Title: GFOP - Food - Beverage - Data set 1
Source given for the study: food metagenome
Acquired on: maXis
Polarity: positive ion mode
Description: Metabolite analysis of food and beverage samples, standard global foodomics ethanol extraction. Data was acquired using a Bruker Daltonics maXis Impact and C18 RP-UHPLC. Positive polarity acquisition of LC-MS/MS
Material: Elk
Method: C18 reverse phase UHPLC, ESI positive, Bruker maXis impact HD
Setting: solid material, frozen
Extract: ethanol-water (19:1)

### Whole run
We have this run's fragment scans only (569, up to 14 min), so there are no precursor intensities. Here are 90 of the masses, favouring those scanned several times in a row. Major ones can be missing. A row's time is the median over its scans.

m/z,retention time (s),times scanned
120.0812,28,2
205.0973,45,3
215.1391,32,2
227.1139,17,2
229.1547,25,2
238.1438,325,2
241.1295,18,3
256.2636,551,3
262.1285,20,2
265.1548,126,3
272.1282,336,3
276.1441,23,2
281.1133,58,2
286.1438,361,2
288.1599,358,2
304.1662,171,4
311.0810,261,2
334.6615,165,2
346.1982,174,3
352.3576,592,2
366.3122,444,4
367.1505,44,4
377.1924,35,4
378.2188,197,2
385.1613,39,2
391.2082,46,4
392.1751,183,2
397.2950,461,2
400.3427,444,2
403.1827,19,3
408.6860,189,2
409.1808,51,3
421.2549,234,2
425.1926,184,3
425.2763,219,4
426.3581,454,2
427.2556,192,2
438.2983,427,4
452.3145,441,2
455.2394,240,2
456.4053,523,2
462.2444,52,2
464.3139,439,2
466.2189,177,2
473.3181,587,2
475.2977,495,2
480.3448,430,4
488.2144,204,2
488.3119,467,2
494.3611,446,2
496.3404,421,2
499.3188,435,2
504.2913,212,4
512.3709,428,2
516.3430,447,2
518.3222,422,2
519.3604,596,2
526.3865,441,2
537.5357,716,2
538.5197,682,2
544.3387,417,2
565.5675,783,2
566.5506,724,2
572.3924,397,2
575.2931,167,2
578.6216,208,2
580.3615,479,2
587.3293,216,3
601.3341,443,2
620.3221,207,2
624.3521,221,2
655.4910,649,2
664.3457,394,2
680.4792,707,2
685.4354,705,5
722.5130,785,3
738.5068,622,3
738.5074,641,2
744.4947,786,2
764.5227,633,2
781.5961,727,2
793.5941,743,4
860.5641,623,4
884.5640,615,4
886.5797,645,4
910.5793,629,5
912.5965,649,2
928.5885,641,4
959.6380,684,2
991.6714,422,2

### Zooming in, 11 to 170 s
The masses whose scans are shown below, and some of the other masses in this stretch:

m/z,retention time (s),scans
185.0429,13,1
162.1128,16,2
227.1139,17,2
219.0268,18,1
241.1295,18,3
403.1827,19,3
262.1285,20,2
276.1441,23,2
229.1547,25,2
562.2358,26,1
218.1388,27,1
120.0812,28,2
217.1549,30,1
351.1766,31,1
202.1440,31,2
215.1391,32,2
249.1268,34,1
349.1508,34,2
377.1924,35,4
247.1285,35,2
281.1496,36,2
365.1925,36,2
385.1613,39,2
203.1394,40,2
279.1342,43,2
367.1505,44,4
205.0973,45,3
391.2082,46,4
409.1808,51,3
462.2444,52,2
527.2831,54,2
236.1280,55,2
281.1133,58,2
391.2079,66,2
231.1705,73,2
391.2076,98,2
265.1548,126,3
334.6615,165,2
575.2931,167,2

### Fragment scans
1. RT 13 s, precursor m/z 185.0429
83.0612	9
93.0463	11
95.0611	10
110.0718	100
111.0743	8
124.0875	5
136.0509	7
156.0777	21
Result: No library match. Formula: undetermined.

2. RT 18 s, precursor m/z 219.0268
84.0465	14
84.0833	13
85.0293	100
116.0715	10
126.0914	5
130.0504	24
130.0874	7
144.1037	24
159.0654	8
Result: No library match. Formula: undetermined. Small ions: 130.0504 C5H8NO3+.

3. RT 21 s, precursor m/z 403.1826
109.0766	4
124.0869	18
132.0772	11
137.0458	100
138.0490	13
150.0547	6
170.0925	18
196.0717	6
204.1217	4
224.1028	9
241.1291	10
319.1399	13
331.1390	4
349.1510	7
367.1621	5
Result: C16H27N4O8+; most likely C16H26N4O8 as [M+H]+. No structure assigned. This scan alone may not settle the call. Confidence 0.87.
Possible structures for C16H26N4O8 [M+H]+ (probability):
- Cn1cncc1CC(NC(=O)CCNCC(=O)C(O)C(O)C(O)CO)C(=O)O (in silico) (0.19)
- none of these (0.81)
Annotated peaks:
- 109.0766: C6H9N2+
- 124.0869: C6H10N3+
- 132.0772: C4H10N3O2+
- 137.0458: C5H5N4O+
- 150.0547: C8H8NO2+
- 170.0925: C7H12N3O2+
- 196.0717: C8H10N3O3+
- 224.1028: C10H14N3O3+
- 241.1291: C9H21O7+
- 349.1510: C16H21N4O5+ (loss of 3 H2O)
- 367.1621: C16H23N4O6+ (loss of 2 H2O)

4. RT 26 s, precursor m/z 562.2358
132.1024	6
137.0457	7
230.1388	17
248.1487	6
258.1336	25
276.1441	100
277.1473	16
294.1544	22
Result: Best ion formula, uncertain: C21H40NO16+. This scan alone may not settle the call. Confidence 0.58.
Annotated peaks:
- 132.1024: C6H14NO2+
- 137.0457: C4H9O5+
- 230.1388: C11H20NO4+
- 258.1336: C12H20NO5+
- 276.1441: C12H22NO6+
- 294.1544: C12H24NO7+

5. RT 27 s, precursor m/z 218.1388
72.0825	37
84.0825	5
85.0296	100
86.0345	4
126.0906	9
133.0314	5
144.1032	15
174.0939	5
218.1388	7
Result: Ion formula C10H20NO4+; adduct and structure open.

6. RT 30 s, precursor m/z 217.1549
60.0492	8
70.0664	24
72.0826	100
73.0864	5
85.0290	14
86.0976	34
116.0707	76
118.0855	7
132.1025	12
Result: C10H21N2O3+; most likely C10H20N2O3 as [M+H]+. No structure assigned. Confidence 0.92. Class: Carboxylic acids and derivatives. This scan alone may not settle the call.
Annotated peaks:
- 85.0290: C4H5O2+
- 86.0976: C5H12N+
- 116.0707: C5H10NO2+
- 132.1025: C6H14NO2+ (loss of C4H7NO)

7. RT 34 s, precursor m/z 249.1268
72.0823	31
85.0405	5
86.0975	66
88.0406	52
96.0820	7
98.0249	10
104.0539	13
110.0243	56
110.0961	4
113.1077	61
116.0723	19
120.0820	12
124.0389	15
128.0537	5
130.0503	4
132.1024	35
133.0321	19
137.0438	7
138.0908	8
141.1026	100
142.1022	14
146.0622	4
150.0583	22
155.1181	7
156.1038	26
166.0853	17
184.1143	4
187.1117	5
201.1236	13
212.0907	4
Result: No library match. Formula: undetermined. Precursor loses CH4S to 201.1236. Small ions: 155.1181 C8H15N2O+, 141.1026 C7H13N2O+, 132.1024 C6H14NO2+, 113.1077 C6H13N2+.

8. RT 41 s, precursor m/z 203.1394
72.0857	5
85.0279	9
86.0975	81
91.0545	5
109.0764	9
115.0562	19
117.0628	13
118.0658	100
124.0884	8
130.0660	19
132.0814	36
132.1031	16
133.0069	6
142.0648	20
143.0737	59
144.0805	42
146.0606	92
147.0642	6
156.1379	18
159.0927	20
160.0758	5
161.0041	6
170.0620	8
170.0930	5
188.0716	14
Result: [M+H]+ of C9H18N2O3; a weak lead is Ala-Leu, CC(C)CC(NC(=O)C(C)N)C(=O)O or something close to it. Some main peaks are unassigned, so the spectrum may be mixed.

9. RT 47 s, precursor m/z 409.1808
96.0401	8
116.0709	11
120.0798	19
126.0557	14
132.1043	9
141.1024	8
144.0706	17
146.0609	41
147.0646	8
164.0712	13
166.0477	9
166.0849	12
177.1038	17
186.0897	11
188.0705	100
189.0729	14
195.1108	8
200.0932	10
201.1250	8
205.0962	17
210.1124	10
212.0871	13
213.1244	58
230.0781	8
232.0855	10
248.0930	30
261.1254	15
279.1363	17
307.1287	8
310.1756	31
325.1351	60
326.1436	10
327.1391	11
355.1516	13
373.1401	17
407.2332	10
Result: C16H29N2O10+; most likely C16H28N2O10 as [M+H]+. No structure assigned. This scan alone may not settle the call. Confidence 0.88.
Possible structures for C16H28N2O10 [M+H]+ (probability):
- N-(1-deoxyfructos-1-yl)-isoleucyl-aspartate, CCC(C)C(NCC1(O)OCC(O)C(O)C1O)C(=O)NC(CC(=O)O)C(=O)O (0.09)
- CC(C)CC(NC(=O)C(CC(=O)O)NCC(=O)C(O)C(O)C(O)CO)C(=O)O (in silico) (0.06)
- none of these (0.85)
Annotated peaks:
- 116.0709: C5H10NO2+
- 126.0557: C6H8NO2+
- 141.1024: C7H13N2O+
- 146.0609: C9H8NO+
- 164.0712: C9H10NO2+
- 188.0705: C11H10NO2+
- 200.0932: C9H14NO4+
- 210.1124: C11H16NO3+
- 213.1244: C10H17N2O3+
- 248.0930: C13H14NO4+
- 307.1287: C15H19N2O5+
- 355.1516: C16H23N2O7+ (loss of 3 H2O)

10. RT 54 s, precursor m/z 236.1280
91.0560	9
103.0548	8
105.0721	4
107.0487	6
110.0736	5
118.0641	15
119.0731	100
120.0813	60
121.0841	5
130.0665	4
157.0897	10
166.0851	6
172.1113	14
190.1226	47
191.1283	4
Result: C13H18NO3+; most likely C13H17NO3 as [M+H]+. No structure assigned. Confidence 0.91. Class: Carboxylic acids and derivatives.
Possible structures for C13H17NO3 [M+H]+ (probability):
- CC(=O)C(C)NC(Cc1ccccc1)C(=O)O (in silico) (0.19)
- none of these (0.81)
Annotated peaks:
- 103.0548: C8H7+
- 107.0487: C7H7O+
- 119.0731: C8H9N+•
- 120.0813: C8H10N+
- 130.0665: C9H8N+
- 190.1226: C12H16NO+ (loss of CH2O2)

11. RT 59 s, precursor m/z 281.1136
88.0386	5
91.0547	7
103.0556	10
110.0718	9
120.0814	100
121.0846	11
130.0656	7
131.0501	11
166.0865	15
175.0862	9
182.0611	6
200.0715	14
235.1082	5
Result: C13H16N2O5, [M+H]+: Asp-Phe or an isomer (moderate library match). O=C(O)CC(N)C(=O)NC(Cc1ccccc1)C(=O)O. Compound class: Organic acids and derivatives > Carboxylic acids and derivatives.
Annotated peaks:
- 88.0386: C3H6NO2+
- 91.0547: C7H7+
- 120.0814: C8H10N+
- 130.0656: C9H8N+
- 131.0501: C9H7O+
- 166.0865: C9H12NO2+
- 175.0862: C10H11N2O+
- 182.0611: C12H8NO+
- 200.0715: C12H10NO2+
- 235.1082: C12H15N2O3+ (loss of CH2O2)

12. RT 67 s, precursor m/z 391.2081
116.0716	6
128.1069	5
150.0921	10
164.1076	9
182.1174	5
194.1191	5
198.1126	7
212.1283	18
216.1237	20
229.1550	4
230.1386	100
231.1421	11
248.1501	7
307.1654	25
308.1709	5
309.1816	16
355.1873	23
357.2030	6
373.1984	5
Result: C17H31N2O8+; most likely C17H30N2O8 as [M+H]+. No structure assigned. Confidence 0.92. Class: Carboxylic acids and derivatives.
Possible structures for C17H30N2O8 [M+H]+ (probability):
- CC(C)CC(NCC(=O)C(O)C(O)C(O)CO)C(=O)N1CCCC1C(=O)O (in silico) (0.17)
- CCC(C)C(NCC(=O)C(O)C(O)C(O)CO)C(=O)N1CCCC1C(=O)O (in silico) (0.03)
- none of these (0.80)
Annotated peaks:
- 116.0716: C5H10NO2+
- 128.1069: C7H14NO+
- 150.0921: C9H12NO+
- 164.1076: C10H14NO+
- 182.1174: C10H16NO2+
- 198.1126: C10H16NO3+
- 212.1283: C11H18NO3+
- 216.1237: C10H18NO4+
- 229.1550: C11H21N2O3+
- 230.1386: C11H20NO4+
- 248.1501: C11H22NO5+
- 307.1654: C16H23N2O4+
- 309.1816: C16H25N2O4+
- 355.1873: C17H27N2O6+ (loss of 2 H2O)
- 373.1984: C17H29N2O7+ (loss of H2O)

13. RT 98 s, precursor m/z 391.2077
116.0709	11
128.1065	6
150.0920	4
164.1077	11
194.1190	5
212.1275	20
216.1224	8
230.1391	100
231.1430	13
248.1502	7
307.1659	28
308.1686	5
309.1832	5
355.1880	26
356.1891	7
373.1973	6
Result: C17H31N2O8+; most likely C17H30N2O8 as [M+H]+. No structure assigned. Confidence 0.94. Class: Carboxylic acids and derivatives.
Possible structures for C17H30N2O8 [M+H]+ (probability):
- CC(C)CC(NCC(=O)C(O)C(O)C(O)CO)C(=O)N1CCCC1C(=O)O (in silico) (0.17)
- CCC(C)C(NCC(=O)C(O)C(O)C(O)CO)C(=O)N1CCCC1C(=O)O (in silico) (0.03)
- none of these (0.80)
Annotated peaks:
- 116.0709: C5H10NO2+
- 128.1065: C7H14NO+
- 150.0920: C9H12NO+
- 164.1077: C10H14NO+
- 194.1190: C11H16NO2+
- 230.1391: C11H20NO4+
- 248.1502: C11H22NO5+
- 307.1659: C16H23N2O4+
- 355.1880: C17H27N2O6+ (loss of 2 H2O)
- 373.1973: C17H29N2O7+ (loss of H2O)

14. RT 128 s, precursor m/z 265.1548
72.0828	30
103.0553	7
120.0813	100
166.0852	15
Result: [M+H]+ of C14H20N2O3; probably Phenylalanylvaline, CC(C)C(NC(=O)C(N)Cc1ccccc1)C(=O)O or a near isomer. Confidence 0.74. Class: Carboxylic acids and derivatives. This scan alone may not settle the call.
Annotated peaks:
- 103.0553: C8H7+
- 120.0813: C8H10N+

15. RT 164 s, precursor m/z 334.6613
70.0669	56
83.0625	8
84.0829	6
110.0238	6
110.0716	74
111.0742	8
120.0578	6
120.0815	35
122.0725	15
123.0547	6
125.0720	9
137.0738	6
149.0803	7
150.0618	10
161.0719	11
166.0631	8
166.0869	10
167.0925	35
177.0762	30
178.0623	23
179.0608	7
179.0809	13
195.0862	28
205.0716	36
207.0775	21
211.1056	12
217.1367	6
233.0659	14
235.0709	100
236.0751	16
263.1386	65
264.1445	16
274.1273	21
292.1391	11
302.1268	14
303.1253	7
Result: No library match. Formula: undetermined. Small ions: 120.0815 C8H10N+, 110.0716 C5H8N3+, 110.0238 C5H4NO2+.

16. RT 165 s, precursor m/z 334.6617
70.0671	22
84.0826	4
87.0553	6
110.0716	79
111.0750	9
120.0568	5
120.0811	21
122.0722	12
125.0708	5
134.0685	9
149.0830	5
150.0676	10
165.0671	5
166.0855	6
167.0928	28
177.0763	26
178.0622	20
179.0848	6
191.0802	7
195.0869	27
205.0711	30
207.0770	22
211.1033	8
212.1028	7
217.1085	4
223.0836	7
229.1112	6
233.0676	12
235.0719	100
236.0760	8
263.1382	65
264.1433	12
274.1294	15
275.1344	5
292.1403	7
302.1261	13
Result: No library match. Formula: undetermined. Small ions: 120.0811 C8H10N+, 110.0716 C5H8N3+, 87.0553 C3H7N2O+.

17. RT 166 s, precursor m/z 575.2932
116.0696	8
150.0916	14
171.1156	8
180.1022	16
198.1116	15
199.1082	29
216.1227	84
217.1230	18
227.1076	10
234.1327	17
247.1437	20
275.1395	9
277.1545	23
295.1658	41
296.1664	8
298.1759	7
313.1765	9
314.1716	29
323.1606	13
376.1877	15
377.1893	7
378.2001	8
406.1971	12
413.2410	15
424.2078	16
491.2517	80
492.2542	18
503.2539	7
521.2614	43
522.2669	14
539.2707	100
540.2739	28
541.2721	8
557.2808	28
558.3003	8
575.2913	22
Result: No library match. Formula: undetermined. Precursor loses 3 H2O to 521.2614, C6H10O5 to 413.2410. Small ions: 150.0916 C9H12NO+.

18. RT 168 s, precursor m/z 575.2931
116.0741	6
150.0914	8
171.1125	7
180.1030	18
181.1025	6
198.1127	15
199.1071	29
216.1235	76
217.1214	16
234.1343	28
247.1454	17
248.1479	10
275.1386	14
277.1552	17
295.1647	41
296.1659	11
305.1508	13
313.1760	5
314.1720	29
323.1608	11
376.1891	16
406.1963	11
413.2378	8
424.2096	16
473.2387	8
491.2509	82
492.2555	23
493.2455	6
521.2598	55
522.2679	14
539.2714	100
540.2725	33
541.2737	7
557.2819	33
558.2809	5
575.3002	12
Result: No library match. Formula: undetermined. Precursor loses 2 H2O to 539.2714. Small ions: 150.0914 C9H12NO+.

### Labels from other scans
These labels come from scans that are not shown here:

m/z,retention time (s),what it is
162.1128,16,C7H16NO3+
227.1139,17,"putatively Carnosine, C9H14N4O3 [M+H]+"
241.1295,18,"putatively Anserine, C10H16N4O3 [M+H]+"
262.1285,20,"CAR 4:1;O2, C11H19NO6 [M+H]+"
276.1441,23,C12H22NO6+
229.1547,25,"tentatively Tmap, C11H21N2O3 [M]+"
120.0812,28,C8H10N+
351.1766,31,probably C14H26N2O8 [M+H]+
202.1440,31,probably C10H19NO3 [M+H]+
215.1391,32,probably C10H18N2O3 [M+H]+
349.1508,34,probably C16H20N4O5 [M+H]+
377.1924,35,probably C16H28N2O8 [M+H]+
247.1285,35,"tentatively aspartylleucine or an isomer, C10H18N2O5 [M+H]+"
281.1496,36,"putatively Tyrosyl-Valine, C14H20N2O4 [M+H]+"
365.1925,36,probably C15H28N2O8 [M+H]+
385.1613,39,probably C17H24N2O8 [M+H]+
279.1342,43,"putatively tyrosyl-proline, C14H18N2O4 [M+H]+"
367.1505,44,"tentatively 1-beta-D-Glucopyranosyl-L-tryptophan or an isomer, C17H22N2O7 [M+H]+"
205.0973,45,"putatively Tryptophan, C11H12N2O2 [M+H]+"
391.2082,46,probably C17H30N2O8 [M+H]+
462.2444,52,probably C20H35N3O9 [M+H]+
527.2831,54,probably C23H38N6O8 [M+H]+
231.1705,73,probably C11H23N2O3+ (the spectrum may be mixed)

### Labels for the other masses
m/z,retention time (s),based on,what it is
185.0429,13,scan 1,no label
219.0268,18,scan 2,no label
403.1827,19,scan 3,probably C16H26N4O8 [M+H]+
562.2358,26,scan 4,tentatively C21H40NO16+
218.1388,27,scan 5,probably C10H20NO4+
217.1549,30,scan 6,probably C10H20N2O3 [M+H]+
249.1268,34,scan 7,no label
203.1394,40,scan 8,"tentatively Ala-Leu or an isomer, C9H18N2O3 [M+H]+ (the spectrum may be mixed)"
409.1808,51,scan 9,probably C16H28N2O10 [M+H]+
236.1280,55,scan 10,probably C13H17NO3 [M+H]+
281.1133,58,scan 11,"tentatively Asp-Phe or an isomer, C13H16N2O5 [M+H]+"
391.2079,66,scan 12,probably C17H30N2O8 [M+H]+
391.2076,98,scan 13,probably C17H30N2O8 [M+H]+
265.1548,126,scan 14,"likely Phenylalanylvaline or an isomer, C14H20N2O3 [M+H]+"
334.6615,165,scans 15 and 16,no label
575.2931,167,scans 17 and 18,no label